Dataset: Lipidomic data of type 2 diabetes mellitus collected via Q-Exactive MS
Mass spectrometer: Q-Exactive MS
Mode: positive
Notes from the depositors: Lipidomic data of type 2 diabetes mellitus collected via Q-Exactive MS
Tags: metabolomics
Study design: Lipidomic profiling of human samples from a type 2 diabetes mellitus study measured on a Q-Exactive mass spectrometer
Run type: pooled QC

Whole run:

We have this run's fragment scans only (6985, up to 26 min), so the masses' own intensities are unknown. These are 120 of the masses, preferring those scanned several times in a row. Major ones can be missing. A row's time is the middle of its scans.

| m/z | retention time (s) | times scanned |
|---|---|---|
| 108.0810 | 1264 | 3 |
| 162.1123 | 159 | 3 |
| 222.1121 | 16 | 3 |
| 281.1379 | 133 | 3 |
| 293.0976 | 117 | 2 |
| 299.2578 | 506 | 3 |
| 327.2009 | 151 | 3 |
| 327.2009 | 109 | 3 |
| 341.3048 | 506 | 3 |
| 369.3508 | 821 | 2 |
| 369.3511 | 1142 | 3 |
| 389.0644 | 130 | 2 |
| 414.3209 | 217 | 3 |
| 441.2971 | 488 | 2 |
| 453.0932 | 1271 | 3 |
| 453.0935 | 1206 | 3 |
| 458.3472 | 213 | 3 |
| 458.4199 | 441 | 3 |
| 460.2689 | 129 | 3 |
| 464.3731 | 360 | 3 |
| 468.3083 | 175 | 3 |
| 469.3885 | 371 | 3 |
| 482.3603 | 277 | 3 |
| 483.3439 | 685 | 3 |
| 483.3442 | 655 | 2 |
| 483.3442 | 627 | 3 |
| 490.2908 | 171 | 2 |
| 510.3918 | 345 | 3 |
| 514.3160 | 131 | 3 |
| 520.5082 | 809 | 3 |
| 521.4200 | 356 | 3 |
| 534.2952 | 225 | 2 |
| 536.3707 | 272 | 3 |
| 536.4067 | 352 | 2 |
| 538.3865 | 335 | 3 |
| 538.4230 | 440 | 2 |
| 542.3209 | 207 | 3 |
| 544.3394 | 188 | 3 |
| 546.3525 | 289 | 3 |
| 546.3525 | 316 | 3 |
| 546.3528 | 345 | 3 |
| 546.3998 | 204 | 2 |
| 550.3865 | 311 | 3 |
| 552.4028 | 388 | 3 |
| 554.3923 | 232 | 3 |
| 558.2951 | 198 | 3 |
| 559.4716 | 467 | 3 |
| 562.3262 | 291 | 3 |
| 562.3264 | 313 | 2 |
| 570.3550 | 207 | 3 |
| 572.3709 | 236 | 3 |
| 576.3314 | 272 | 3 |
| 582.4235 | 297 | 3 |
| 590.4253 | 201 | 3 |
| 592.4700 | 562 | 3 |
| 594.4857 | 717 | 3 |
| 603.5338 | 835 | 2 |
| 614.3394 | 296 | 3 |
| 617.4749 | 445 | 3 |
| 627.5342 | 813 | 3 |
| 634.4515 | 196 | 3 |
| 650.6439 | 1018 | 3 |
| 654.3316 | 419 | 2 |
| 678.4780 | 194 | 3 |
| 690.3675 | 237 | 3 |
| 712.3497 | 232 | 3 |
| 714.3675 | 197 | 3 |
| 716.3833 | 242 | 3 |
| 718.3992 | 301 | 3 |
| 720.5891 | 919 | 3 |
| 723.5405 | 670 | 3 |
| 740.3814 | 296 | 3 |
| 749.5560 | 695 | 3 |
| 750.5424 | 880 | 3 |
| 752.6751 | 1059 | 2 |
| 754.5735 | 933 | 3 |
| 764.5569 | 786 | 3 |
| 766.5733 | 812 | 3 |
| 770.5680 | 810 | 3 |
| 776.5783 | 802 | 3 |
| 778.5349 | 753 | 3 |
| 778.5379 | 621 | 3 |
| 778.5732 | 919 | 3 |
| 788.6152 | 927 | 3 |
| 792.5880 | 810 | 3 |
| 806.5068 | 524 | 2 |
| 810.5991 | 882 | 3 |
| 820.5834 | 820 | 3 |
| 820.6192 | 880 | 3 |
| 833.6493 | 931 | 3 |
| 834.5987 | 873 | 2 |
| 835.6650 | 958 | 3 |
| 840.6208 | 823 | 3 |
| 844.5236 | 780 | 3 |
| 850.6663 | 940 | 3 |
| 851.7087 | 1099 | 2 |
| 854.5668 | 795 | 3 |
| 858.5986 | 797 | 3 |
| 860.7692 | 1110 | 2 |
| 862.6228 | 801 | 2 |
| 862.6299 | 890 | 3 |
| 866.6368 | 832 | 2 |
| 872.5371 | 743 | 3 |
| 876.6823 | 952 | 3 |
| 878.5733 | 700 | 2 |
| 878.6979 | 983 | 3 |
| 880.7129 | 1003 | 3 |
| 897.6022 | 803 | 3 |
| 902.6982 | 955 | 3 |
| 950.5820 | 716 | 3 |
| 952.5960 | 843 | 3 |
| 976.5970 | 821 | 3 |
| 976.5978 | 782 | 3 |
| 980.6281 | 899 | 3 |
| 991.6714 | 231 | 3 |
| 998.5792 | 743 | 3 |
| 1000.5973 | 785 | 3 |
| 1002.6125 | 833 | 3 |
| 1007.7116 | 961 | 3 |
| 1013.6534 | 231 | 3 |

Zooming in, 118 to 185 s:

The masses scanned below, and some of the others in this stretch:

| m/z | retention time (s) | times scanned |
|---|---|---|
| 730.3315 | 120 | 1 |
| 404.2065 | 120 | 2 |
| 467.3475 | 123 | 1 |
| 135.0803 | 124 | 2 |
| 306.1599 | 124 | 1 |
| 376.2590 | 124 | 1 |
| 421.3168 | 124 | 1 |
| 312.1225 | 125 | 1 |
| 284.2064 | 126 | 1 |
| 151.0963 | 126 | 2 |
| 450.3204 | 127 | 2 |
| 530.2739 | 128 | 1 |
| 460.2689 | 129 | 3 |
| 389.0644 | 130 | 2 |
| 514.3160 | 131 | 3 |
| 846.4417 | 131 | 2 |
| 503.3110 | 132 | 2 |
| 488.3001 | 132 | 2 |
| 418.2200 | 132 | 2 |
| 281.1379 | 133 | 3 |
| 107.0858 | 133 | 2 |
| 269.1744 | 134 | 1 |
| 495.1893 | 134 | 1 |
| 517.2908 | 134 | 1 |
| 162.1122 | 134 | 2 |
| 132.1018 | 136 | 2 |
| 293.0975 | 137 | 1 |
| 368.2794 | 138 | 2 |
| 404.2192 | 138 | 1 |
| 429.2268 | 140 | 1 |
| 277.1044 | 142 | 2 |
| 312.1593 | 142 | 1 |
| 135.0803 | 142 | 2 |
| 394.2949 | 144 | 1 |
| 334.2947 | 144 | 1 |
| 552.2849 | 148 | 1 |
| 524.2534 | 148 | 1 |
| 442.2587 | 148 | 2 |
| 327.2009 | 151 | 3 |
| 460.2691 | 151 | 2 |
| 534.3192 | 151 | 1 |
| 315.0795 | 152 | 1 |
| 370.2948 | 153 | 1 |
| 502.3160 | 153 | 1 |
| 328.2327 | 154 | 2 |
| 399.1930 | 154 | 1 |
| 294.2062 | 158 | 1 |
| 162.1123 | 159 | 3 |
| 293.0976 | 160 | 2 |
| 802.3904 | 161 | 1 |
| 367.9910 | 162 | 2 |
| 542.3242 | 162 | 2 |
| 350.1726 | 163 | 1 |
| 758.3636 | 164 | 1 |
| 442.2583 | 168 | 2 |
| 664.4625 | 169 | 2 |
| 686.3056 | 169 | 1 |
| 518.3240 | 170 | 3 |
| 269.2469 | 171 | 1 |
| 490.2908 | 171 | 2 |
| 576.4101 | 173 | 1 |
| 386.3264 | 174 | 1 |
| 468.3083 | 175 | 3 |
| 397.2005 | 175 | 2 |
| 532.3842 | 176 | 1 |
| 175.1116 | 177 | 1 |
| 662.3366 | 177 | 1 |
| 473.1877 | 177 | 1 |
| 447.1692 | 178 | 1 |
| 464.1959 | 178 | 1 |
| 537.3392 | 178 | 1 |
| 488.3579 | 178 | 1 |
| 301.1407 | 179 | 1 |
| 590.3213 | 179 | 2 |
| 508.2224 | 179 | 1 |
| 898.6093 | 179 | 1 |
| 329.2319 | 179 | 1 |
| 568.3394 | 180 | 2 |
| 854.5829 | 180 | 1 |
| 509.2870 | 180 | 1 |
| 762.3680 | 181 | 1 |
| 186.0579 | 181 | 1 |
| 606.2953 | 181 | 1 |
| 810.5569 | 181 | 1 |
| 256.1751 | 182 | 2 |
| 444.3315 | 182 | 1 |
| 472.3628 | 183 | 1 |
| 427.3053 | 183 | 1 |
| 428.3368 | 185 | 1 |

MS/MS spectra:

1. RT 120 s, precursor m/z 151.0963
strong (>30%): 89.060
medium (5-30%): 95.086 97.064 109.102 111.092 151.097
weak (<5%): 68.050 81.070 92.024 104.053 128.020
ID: Likely Triethylene glycol, OCCOCCOCCO (C6H14O4, [M+H]+). Estimated probability 0.76. Likely class: Organooxygen compounds.
Annotated peaks:
  m/z 89.060 C4H9O2+ (piece *CCOCCO)
  m/z 151.097 precursor
Ranked candidates for C6H14O4 [M+H]+:
  0.76 Triethylene glycol, OCCOCCOCCO
  0.24 none of these

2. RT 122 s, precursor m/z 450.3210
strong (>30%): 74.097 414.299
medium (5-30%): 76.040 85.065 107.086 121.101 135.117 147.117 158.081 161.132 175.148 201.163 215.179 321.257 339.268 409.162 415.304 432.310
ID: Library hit: Glycoursodeoxycholic acid; C26H43NO5; [M+H]+; CC12CCC(O)CC1CC(O)C1C2CCC2(C)C(C(C)CCC(=O)NCC(=O)O)CCC12. Ambiguous: glycodeoxycholic acid (CC(CCC(=O)NCC(=O)O)C1CCC2C3CCC4CC(O)CCC4(C)C3CC(O)C12C) fits too. Compound class: Lipids and lipid-like molecules / Steroids and steroid derivatives.
Annotated peaks:
  m/z 76.040 C2H6NO2+
  m/z 85.065 C5H9O+
  m/z 107.086 C8H11+
  m/z 121.101 C9H13+
  m/z 135.117 C10H15+
  m/z 147.117 C11H15+
  m/z 158.081 C7H12NO3+
  m/z 161.132 C12H17+
  m/z 175.148 C13H19+
  m/z 201.163 C15H21+
  m/z 339.268 C24H35O+

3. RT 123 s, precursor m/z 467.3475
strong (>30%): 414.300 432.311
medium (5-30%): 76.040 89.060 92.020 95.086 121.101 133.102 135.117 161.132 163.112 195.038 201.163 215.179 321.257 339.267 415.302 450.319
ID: Comes out with scan 2, and together they fit one molecule, C26H43NO5, as [M+H]+ there and [M+NH4]+ here. Formula C26H43NO5, ion [M+NH4]+. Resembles Glycoursodeoxycholic acid (C1CC2C(C(O)CC3CC(O)CCC32C)C2CCC(C(C)CCC(=O)NCC(=O)O)C12C) but not peak for peak; possibly an isomer. Class: Steroids and steroid derivatives.
Annotated peaks:
  m/z 76.040 C2H6NO2+
  m/z 133.102 C10H13+
  m/z 161.132 C12H17+
  m/z 163.112 C11H15O+
  m/z 201.163 C15H21+
  m/z 215.179 C16H23+
  m/z 414.300 C26H40NO3+ (2 H2O + NH3 lost)
  m/z 432.311 C26H42NO4+ (H2O + NH3 lost)

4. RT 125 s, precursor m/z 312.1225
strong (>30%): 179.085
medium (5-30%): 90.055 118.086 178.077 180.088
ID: Ion C18H18NO4+, likely [M+H]+ of C18H17NO4; structure open. Estimated probability 0.99. Likely class: Fluorenes.
Annotated peaks:
  m/z 90.055 C3H8NO2+
  m/z 179.085 C14H11+ (C4H7NO4 lost)
Ranked candidates for C18H17NO4 [M+H]+:
  0.46 Fmoc-Ala-OH, CC(NC(=O)OCC1c2ccccc2-c2ccccc21)C(=O)O
  0.07 Fmoc-Sar-OH, CN(CC(=O)O)C(=O)OCC1c2ccccc2-c2ccccc21
  0.06 O=C(O)CCNC(=O)OCC1c2ccccc2-c2ccccc21
  0.04 CC(NC(=O)OCC1C=Cc2cc3ccccc3cc21)C(=O)O
  0.37 none of these

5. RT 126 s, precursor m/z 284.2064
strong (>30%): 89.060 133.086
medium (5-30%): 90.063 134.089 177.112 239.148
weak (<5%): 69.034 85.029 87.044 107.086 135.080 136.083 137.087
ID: Tentatively 3,6,9,12,15-Pentaoxaheptadecan-1-ol, CCOCCOCCOCCOCCOCCO (C12H26O6, [M+NH4]+). Estimated probability 0.53. Likely class: Organooxygen compounds.
Annotated peaks:
  m/z 89.060 C4H9O2+
  m/z 133.086 C6H13O3+
Ranked candidates for C12H26O6 [M+NH4]+:
  0.53 3,6,9,12,15-Pentaoxaheptadecan-1-ol, CCOCCOCCOCCOCCOCCO
  0.47 none of these

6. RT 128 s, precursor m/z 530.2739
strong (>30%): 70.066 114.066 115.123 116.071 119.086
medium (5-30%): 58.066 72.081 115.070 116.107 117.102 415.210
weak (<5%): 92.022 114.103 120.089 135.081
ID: Low-mass fragments fit 119.086 C9H11+, 117.102 C5H13N2O+, 116.107 C6H14NO+, 116.071 C5H10NO2+, 115.123 C6H15N2+, 114.066 C4H8N3O+, 72.081 C4H10N+, 70.066 C4H8N+. No formula scored well. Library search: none.

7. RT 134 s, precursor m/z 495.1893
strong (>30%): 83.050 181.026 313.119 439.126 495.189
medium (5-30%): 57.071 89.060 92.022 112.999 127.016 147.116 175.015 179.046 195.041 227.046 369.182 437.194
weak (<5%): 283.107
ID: Low-mass fragments fit 89.060 C4H9O2+, 83.050 C5H7O+. No formula scored well. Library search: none.

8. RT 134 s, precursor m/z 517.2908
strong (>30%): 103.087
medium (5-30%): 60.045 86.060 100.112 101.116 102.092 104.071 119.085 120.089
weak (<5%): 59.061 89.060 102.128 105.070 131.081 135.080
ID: Tentative composition C28H41N2O7+. This ion alone may not settle the call. Estimated probability 0.55.
Annotated peaks:
  m/z 59.061 C2H7N2+
  m/z 60.045 C2H6NO+
  m/z 86.060 C4H8NO+
  m/z 100.112 C6H14N+
  m/z 102.092 C5H12NO+
  m/z 103.087 C4H11N2O+
  m/z 104.071 C4H10NO2+
  m/z 119.085 C9H11+

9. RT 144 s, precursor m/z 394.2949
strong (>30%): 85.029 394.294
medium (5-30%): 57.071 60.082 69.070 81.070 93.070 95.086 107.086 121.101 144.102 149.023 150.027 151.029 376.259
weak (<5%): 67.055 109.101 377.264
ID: Ion formula C23H40NO4+; adduct and structure open. Estimated probability 1.00. Likely class: Fatty Acyls.
Annotated peaks:
  m/z 57.071 C4H9+
  m/z 60.082 C3H10N+
  m/z 69.070 C5H9+
  m/z 81.070 C6H9+
  m/z 85.029 C4H5O2+
  m/z 93.070 C7H9+
  m/z 95.086 C7H11+
  m/z 107.086 C8H11+
  m/z 121.101 C9H13+
  m/z 144.102 C7H14NO2+
  m/z 149.023 C8H5O3+
  m/z 394.294 precursor

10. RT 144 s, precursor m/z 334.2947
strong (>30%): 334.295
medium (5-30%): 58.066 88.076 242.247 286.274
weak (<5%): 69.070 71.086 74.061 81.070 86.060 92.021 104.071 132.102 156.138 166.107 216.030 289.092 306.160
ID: Ion C18H40NO4+, likely [M+H]+ of C18H39NO4; structure open. Estimated probability 0.91. Likely class: Organonitrogen compounds.
Annotated peaks:
  m/z 58.066 C3H8N+
  m/z 69.070 C5H9+
  m/z 71.086 C5H11+
  m/z 74.061 C3H8NO+
  m/z 81.070 C6H9+
  m/z 86.060 C4H8NO+
  m/z 88.076 C4H10NO+
  m/z 104.071 C4H10NO2+
  m/z 132.102 C6H14NO2+
  m/z 156.138 C9H18NO+
  m/z 166.107 C6H16NO4+ (C12H24 lost)
  m/z 242.247 C15H32NO+ (C3H8O3 lost)
  m/z 286.274 C17H36NO2+ (CH4O2 lost)
  m/z 334.295 precursor
Ranked candidates for C18H39NO4 [M+H]+:
  0.12 CCCCCCCCCCCC[N+]([O-])(CCO)CCOCCO (in silico)
  0.11 3-[2,3-dihydroxypropyl(dodecyl)amino]propane-1,2-diol, CCCCCCCCCCCCN(CC(O)CO)CC(O)CO
  0.77 none of these

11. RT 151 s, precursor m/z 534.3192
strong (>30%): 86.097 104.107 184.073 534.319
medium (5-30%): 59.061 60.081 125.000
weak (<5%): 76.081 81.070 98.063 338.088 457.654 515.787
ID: Probably PC 18:2, C26H48NO8P, as [M+H]+. Estimated probability 0.88.
Annotated peaks:
  m/z 60.081 C3H10N+
  m/z 86.097 C5H12N+
  m/z 104.107 C5H14NO+
  m/z 125.000 C2H6O4P+
  m/z 184.073 C5H15NO4P+
  m/z 534.319 precursor

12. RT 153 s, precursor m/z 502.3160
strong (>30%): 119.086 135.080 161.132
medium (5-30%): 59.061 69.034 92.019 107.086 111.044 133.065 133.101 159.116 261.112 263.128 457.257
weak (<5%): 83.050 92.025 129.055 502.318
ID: Ion formula C29H44NO6+; adduct and structure open. Estimated probability 0.96.
Annotated peaks:
  m/z 69.034 C4H5O+
  m/z 83.050 C5H7O+
  m/z 107.086 C8H11+
  m/z 111.044 C6H7O2+
  m/z 119.086 C9H11+
  m/z 133.065 C9H9O+
  m/z 133.101 C10H13+
  m/z 135.080 C9H11O+
  m/z 159.116 C12H15+
  m/z 161.132 C12H17+
  m/z 263.128 C15H19O4+
  m/z 502.318 precursor

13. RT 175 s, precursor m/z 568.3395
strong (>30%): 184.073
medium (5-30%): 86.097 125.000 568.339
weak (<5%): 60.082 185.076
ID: Lipid LPC 22:6 (C30H50NO7P, [M+H]+), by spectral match. The chain is known only by its carbons and double bonds. (lysophosphatidylcholine).
Annotated peaks:
  m/z 86.097 C5H12N+
  m/z 125.000 C2H6O4P+
  m/z 184.073 C5H15NO4P+
  m/z 568.339 precursor

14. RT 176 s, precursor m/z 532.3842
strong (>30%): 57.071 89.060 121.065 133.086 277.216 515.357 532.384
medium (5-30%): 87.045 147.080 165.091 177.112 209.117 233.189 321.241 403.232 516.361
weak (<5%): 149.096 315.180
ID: Likely CC(C)(C)CC(C)(C)c1ccc(OCCOCCOCCOCCOCCOCCOCCO)cc1 (C28H50O8, [M+NH4]+). Estimated probability 0.75. Likely class: Benzene and substituted derivatives.
Annotated peaks:
  m/z 57.071 C4H9+ (piece *C(C)(C)C)
  m/z 87.045 C4H7O2+
  m/z 121.065 C8H9O+
  m/z 147.080 C10H11O+
  m/z 149.096 C10H13O+
  m/z 165.091 C10H13O2+
  m/z 277.216 C18H29O2+ (piece *CCOCCOc1ccc(C(C)(C)CC(C)(C)C)cc1)
  m/z 403.232 C20H35O8+ (piece *c1ccc(OCCOCCOCCOCCOCCOCCOCCO)cc1)
  m/z 515.357 C28H51O8+ (NH3 lost)
  m/z 532.384 precursor
Ranked candidates for C28H50O8 [M+NH4]+:
  0.75 CC(C)(C)CC(C)(C)c1ccc(OCCOCCOCCOCCOCCOCCOCCO)cc1
  0.25 none of these

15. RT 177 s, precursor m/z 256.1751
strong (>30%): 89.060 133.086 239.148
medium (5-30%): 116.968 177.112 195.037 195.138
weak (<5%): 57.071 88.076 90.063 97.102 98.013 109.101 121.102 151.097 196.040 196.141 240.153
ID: Likely pentaethylene glycol, OCCOCCOCCOCCOCCO (C10H22O6, [M+NH4]+). Estimated probability 0.89. Likely class: Organooxygen compounds.
Annotated peaks:
  m/z 57.071 C4H9+
  m/z 89.060 C4H9O2+ (piece *CCOCCO)
  m/z 133.086 C6H13O3+ (piece *CCOCCOCCO)
  m/z 177.112 C8H17O4+ (piece *CCOCCOCCOCCO)
Ranked candidates for C10H22O6 [M+NH4]+:
  0.89 pentaethylene glycol, OCCOCCOCCOCCOCCO
  0.11 none of these

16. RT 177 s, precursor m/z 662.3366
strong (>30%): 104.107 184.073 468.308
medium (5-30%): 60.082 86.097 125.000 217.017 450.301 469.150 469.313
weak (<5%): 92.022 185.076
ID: Low-mass fragments fit 104.107 C5H14NO+, 86.097 C5H12N+. No formula scored well. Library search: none.

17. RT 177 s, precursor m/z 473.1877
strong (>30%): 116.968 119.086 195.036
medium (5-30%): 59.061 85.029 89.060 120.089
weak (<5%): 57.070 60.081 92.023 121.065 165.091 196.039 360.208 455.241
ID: Low-mass fragments fit 119.086 C9H11+, 89.060 C4H9O2+, 85.029 C4H5O2+. No formula scored well. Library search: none.

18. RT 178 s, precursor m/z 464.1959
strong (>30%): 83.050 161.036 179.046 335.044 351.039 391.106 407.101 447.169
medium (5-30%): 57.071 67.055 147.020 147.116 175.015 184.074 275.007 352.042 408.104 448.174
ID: Ion C20H36NO7P2+, likely [M+NH4]+ of C20H32O7P2; structure open.

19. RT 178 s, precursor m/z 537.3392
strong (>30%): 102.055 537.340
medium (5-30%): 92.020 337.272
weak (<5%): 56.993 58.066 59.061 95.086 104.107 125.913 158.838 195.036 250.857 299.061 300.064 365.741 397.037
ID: Elutes with scan 14, and together they fit one molecule, C28H50O8, as [M+NH4]+ there and [M+Na]+ here. That would make the ion C28H50NaO8+.

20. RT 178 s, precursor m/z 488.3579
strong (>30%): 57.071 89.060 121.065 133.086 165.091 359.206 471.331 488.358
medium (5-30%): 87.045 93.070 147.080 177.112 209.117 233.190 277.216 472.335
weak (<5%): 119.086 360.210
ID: Ion formula C26H50NO7+; adduct and structure open. Estimated probability 1.00. Likely class: Benzene and substituted derivatives.
Annotated peaks:
  m/z 57.071 C4H9+
  m/z 87.045 C4H7O2+
  m/z 93.070 C7H9+
  m/z 121.065 C8H9O+
  m/z 147.080 C10H11O+
  m/z 165.091 C10H13O2+
  m/z 209.117 C12H17O3+
  m/z 233.190 C16H25O+
  m/z 488.358 precursor

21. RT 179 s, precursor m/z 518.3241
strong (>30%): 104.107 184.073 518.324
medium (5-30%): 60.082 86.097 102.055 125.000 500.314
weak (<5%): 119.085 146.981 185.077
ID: Ion C26H49NO7P+, likely [M+H]+ of C26H48NO7P; structure open. Estimated probability 0.89. Likely class: Glycerophospholipids.
Annotated peaks:
  m/z 60.082 C3H10N+
  m/z 86.097 C5H12N+
  m/z 102.055 C4H8NO2+
  m/z 104.107 C5H14NO+
  m/z 119.085 C9H11+
  m/z 125.000 C2H6O4P+
  m/z 184.073 C5H15NO4P+
  m/z 500.314 C26H47NO6P+ (H2O lost)
  m/z 518.324 precursor

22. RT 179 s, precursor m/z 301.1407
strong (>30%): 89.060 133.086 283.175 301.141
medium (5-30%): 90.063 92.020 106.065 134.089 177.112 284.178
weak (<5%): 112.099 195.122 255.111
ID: Low-mass fragments fit 133.086 C6H13O3+, 106.065 C7H8N+, 89.060 C4H9O2+. No formula scored well. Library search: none.

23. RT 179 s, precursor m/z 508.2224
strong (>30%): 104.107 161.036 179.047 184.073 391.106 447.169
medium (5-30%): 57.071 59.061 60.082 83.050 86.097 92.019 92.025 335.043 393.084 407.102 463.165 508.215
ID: Losses from the precursor: C2H7N to 463.165. Low-mass fragments fit 104.107 C5H14NO+, 92.025 C4H2N3+, 86.097 C5H12N+, 83.050 C5H7O+. No formula scored well. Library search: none.

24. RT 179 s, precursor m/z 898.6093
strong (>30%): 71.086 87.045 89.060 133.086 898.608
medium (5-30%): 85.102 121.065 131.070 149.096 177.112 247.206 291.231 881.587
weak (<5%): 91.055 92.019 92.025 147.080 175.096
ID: [M+NH4]+ of C45H84O16; a weak lead is CCCCCCCCCc1ccc(OCCOCCOCCOCCOCCOCCOCCOCCOCCOCCOCCOCCOCCOCCOCCO)cc1 or something close to it. Estimated probability 0.52.
Annotated peaks:
  m/z 71.086 C5H11+
  m/z 85.102 C6H13+
  m/z 87.045 C4H7O2+
  m/z 89.060 C4H9O2+
  m/z 91.055 C7H7+
  m/z 121.065 C8H9O+
  m/z 131.070 C6H11O3+
  m/z 133.086 C6H13O3+
  m/z 147.080 C10H11O+
  m/z 149.096 C10H13O+
  m/z 175.096 C8H15O4+
  m/z 177.112 C8H17O4+
  m/z 247.206 C17H27O+
  m/z 881.587 C45H85O16+ (NH3 lost)
  m/z 898.608 precursor
Ranked candidates for C45H84O16 [M+NH4]+:
  0.39 CCCCCCCCCc1ccc(OCCOCCOCCOCCOCCOCCOCCOCCOCCOCCOCCOCCOCCOCCOCCO)cc1
  0.04 CCC(C)CCC(CC)c1ccc(OCCOCCOCCOCCOCCOCCOCCOCCOCCOCCOCCOCCOCCOCCOCCO)cc1
  0.57 none of these

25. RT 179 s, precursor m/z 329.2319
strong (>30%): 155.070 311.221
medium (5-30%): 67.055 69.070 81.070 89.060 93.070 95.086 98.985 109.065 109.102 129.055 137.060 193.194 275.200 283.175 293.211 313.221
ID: Ion formula C18H33O5+; adduct and structure open. Estimated probability 0.93.
Annotated peaks:
  m/z 67.055 C5H7+
  m/z 69.070 C5H9+
  m/z 81.070 C6H9+
  m/z 93.070 C7H9+
  m/z 95.086 C7H11+
  m/z 109.065 C7H9O+
  m/z 109.102 C8H13+
  m/z 129.055 C6H9O3+
  m/z 137.060 C8H9O2+
  m/z 155.070 C8H11O3+ (C10H22O2 lost)
  m/z 293.211 C18H29O3+ (2 H2O lost)

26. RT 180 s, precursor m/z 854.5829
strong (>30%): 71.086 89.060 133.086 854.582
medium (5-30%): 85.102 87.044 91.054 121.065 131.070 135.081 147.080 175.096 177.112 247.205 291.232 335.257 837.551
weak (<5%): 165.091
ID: [M+NH4]+ of C43H80O15; a weak lead is CCCCCCCCCc1ccc(OCCOCCOCCOCCOCCOCCOCCOCCOCCOCCOCCOCCOCCOCCO)cc1 or something close to it. Estimated probability 0.52.
Annotated peaks:
  m/z 71.086 C5H11+
  m/z 85.102 C6H13+
  m/z 87.044 C4H7O2+
  m/z 89.060 C4H9O2+
  m/z 91.054 C7H7+
  m/z 121.065 C8H9O+
  m/z 131.070 C6H11O3+
  m/z 133.086 C6H13O3+
  m/z 135.081 C9H11O+
  m/z 147.080 C10H11O+
  m/z 165.091 C10H13O2+
  m/z 177.112 C8H17O4+
  m/z 291.232 C19H31O2+
  m/z 854.582 precursor
Ranked candidates for C43H80O15 [M+NH4]+:
  0.33 CCCCCCCCCc1ccc(OCCOCCOCCOCCOCCOCCOCCOCCOCCOCCOCCOCCOCCOCCO)cc1
  0.06 CCC(C)CCC(CC)c1ccc(OCCOCCOCCOCCOCCOCCOCCOCCOCCOCCOCCOCCOCCOCCO)cc1
  0.04 CCCCCCC(C)(C)c1ccc(OCCOCCOCCOCCOCCOCCOCCOCCOCCOCCOCCOCCOCCOCCO)cc1
  0.57 none of these

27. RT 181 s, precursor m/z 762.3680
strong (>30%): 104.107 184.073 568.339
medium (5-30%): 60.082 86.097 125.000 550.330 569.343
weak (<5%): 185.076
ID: Low-mass fragments fit 104.107 C5H14NO+, 86.097 C5H12N+. No formula scored well. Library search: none.

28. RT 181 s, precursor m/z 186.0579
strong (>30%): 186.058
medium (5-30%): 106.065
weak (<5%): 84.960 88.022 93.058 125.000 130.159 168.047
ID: Tentative composition C8H12NO2S+. Estimated probability 0.62.
Annotated peaks:
  m/z 88.022 C3H6NS+ (C5H6O2 lost)
  m/z 93.058 C6H7N+•
  m/z 106.065 C7H8N+ (CH4O2S lost)
  m/z 186.058 precursor

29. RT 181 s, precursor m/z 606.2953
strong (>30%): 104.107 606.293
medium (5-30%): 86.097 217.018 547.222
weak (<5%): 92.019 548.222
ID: Appears at about the same time as scan 13, and together they fit one molecule, C30H50NO7P, as [M+H]+ there and [M+K]+ here. Probably LPC 22:6, C30H50NO7P, as [M+K]+. This ion alone may not settle the call. Estimated probability 0.70.
Annotated peaks:
  m/z 86.097 C5H12N+
  m/z 104.107 C5H14NO+
  m/z 547.222 C27H41KO7P+ (C3H9N lost)
  m/z 606.293 precursor

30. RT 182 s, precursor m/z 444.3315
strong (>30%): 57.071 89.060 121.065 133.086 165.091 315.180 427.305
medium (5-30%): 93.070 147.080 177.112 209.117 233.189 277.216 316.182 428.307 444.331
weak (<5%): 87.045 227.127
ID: Ion formula C24H46NO6+; adduct and structure open. Estimated probability 1.00. Likely class: Benzene and substituted derivatives.
Annotated peaks:
  m/z 57.071 C4H9+
  m/z 87.045 C4H7O2+
  m/z 93.070 C7H9+
  m/z 121.065 C8H9O+
  m/z 147.080 C10H11O+
  m/z 165.091 C10H13O2+
  m/z 209.117 C12H17O3+
  m/z 444.331 precursor

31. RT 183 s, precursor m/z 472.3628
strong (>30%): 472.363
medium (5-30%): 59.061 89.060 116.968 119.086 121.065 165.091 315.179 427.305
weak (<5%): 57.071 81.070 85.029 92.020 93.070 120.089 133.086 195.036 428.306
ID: Ion formula C26H50NO6+; adduct and structure open. Estimated probability 0.92. Likely class: Fatty Acyls. This scan alone may not settle the call.
Annotated peaks:
  m/z 57.071 C4H9+
  m/z 81.070 C6H9+
  m/z 85.029 C4H5O2+
  m/z 93.070 C7H9+
  m/z 119.086 C9H11+
  m/z 121.065 C8H9O+
  m/z 165.091 C10H13O2+
  m/z 427.305 C24H43O6+ (C2H7N lost)
  m/z 472.363 precursor

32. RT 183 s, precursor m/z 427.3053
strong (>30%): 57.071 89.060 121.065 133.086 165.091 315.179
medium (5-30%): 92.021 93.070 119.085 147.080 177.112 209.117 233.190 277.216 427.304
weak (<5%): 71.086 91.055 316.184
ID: Ion formula C24H43O6+; adduct and structure open. Estimated probability 0.98. Likely class: Benzene and substituted derivatives.
Annotated peaks:
  m/z 57.071 C4H9+
  m/z 93.070 C7H9+
  m/z 119.085 C9H11+
  m/z 121.065 C8H9O+
  m/z 147.080 C10H11O+
  m/z 165.091 C10H13O2+
  m/z 209.117 C12H17O3+
  m/z 233.190 C16H25O+ (C8H18O5 lost)
  m/z 277.216 C18H29O2+ (C6H14O4 lost)
  m/z 427.304 precursor

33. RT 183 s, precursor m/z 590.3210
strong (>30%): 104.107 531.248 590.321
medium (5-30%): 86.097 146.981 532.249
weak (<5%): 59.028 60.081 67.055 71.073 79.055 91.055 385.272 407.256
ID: Appears at about the same time as scan 13, and together they fit one molecule, C30H50NO7P, as [M+H]+ there and [M+Na]+ here. A weak lead: LPC 22:6, C30H50NO7P, [M+Na]+. Estimated probability 0.70.
Annotated peaks:
  m/z 86.097 C5H12N+
  m/z 104.107 C5H14NO+
  m/z 146.981 C2H5NaO4P+
  m/z 531.248 C27H41NaO7P+ (C3H9N lost)
  m/z 590.321 precursor

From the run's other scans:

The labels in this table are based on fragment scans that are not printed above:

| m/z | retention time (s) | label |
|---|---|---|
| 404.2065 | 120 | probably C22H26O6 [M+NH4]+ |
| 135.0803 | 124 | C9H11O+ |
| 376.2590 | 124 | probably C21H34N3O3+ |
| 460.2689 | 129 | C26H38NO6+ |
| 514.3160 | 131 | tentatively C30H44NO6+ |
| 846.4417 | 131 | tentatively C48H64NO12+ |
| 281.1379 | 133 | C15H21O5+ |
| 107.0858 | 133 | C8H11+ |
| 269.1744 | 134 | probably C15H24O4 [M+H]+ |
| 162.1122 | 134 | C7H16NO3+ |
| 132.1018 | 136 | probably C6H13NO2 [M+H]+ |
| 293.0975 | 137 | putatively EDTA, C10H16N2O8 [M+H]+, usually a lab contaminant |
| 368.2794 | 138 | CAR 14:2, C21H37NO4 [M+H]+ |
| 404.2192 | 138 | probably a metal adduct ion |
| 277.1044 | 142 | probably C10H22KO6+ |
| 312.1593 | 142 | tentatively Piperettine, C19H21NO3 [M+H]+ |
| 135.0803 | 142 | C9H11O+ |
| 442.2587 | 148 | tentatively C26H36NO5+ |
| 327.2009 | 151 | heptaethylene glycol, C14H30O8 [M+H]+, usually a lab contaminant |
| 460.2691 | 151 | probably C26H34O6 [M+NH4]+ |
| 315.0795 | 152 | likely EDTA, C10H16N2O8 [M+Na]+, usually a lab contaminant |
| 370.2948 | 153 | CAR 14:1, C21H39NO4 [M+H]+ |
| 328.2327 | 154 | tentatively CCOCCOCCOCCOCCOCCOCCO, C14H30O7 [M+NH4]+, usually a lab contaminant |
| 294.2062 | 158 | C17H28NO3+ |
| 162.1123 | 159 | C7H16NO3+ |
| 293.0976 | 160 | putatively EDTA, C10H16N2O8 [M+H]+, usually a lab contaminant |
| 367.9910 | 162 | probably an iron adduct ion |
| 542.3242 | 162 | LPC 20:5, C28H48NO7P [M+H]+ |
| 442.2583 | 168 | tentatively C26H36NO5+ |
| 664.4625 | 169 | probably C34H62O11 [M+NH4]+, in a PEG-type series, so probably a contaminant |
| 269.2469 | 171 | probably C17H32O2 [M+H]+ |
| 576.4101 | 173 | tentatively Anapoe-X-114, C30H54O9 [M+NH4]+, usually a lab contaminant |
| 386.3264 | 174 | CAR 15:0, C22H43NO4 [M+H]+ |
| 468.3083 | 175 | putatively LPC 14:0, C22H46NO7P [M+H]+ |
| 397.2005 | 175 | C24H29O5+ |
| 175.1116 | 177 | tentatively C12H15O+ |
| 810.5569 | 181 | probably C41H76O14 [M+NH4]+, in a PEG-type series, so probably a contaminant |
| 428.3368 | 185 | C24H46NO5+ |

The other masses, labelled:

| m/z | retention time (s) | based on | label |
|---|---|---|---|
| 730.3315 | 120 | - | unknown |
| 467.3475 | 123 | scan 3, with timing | probably [M+NH4]+ of the molecule that gives 450.3204 (putatively Glycoursodeoxycholic acid or an isomer) |
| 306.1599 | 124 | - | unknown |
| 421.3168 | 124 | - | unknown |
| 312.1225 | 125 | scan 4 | probably C18H17NO4 [M+H]+ |
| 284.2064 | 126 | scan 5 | tentatively 3,6,9,12,15-Pentaoxaheptadecan-1-ol, C12H26O6 [M+NH4]+, usually a lab contaminant |
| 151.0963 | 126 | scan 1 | likely Triethylene glycol, C6H14O4 [M+H]+, usually a lab contaminant |
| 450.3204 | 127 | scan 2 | putatively Glycoursodeoxycholic acid or an isomer, C26H43NO5 [M+H]+ |
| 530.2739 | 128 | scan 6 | unknown |
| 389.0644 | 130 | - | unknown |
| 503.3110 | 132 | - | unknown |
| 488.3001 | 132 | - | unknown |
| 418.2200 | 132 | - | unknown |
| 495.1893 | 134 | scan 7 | unknown |
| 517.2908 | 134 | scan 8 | tentatively C28H41N2O7+ |
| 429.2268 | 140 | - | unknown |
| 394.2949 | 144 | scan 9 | C23H40NO4+ |
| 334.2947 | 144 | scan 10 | probably C18H39NO4 [M+H]+ |
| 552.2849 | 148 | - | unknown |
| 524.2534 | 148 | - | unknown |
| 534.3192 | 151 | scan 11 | likely PC 18:2, C26H48NO8P [M+H]+ |
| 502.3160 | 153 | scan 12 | C29H44NO6+ |
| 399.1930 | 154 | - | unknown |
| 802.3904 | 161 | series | probably an ethoxylated polymer, one of a series 44.026 Da apart in neutral mass |
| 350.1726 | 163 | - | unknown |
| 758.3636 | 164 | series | probably an ethoxylated polymer, one of a series 44.026 Da apart in neutral mass |
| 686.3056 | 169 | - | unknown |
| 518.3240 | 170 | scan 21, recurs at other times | probably C26H48NO7P [M+H]+ (perhaps background, or a peak's tail) |
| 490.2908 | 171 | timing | probably [M+Na]+ of the molecule that gives 468.3083 (putatively LPC 14:0) |
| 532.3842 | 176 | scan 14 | likely CC(C)(C)CC(C)(C)c1ccc(OCCOCCOCCOCCOCCOCCOCCO)cc1, C28H50O8 [M+NH4]+, usually a lab contaminant |
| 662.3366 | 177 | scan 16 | unknown |
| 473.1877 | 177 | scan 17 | unknown |
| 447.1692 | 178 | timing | probably [M+H]+ of the molecule that gives 464.1959 (C20H32O7P2) |
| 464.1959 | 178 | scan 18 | probably C20H32O7P2 [M+NH4]+ |
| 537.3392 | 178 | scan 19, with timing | probably [M+Na]+ of the molecule that gives 532.3842 (C28H50O8), usually a lab contaminant |
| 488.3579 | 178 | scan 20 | C26H50NO7+, in a PEG-type series, so probably a contaminant |
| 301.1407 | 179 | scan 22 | unknown |
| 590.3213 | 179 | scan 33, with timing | probably [M+Na]+ of the molecule that gives 568.3394 (putatively LPC 22:6) |
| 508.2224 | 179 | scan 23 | unknown |
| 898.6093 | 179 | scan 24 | tentatively CCCCCCCCCc1ccc(OCCOCCOCCOCCOCCOCCOCCOCCOCCOCCOCCOCCOCCOCCOCCO)cc1 or an isomer, C45H84O16 [M+NH4]+, usually a lab contaminant |
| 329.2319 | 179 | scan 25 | C18H33O5+ |
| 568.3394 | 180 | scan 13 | putatively LPC 22:6, C30H50NO7P [M+H]+ |
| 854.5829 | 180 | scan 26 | tentatively CCCCCCCCCc1ccc(OCCOCCOCCOCCOCCOCCOCCOCCOCCOCCOCCOCCOCCOCCO)cc1 or an isomer, C43H80O15 [M+NH4]+, usually a lab contaminant |
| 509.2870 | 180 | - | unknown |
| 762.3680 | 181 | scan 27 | unknown |
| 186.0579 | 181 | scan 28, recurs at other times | tentatively C8H12NO2S+ (perhaps background, or a peak's tail) |
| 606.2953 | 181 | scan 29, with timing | probably [M+K]+ of the molecule that gives 568.3394 (putatively LPC 22:6) |
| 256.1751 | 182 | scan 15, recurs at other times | likely pentaethylene glycol, C10H22O6 [M+NH4]+, usually a lab contaminant (perhaps background, or a peak's tail) |
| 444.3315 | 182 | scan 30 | C24H46NO6+, in a PEG-type series, so probably a contaminant |
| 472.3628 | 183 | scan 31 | probably C26H50NO6+ |
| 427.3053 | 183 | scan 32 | C24H43O6+ |

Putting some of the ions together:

- At 127 s, 2 masses probably come from one molecule, putatively Glycoursodeoxycholic acid or an isomer (C26H43NO5): 450.3204 [M+H]+ and 467.3475 [M+NH4]+.
- At 175 s, 2 masses probably come from one molecule, putatively LPC 14:0 (C22H46NO7P): 468.3083 [M+H]+ and 490.2908 [M+Na]+.
- At 176 s, 2 masses probably come from one molecule, likely CC(C)(C)CC(C)(C)c1ccc(OCCOCCOCCOCCOCCOCCOCCO)cc1 (C28H50O8), usually a lab contaminant: 532.3842 [M+NH4]+ and 537.3392 [M+Na]+.
- At 178 s, 2 masses probably come from one molecule, C20H32O7P2: 464.1959 [M+NH4]+ and 447.1692 [M+H]+.
- At 180 s, 3 masses probably come from one molecule, putatively LPC 22:6 (C30H50NO7P): 568.3394 [M+H]+, 590.3213 [M+Na]+ and 606.2953 [M+K]+.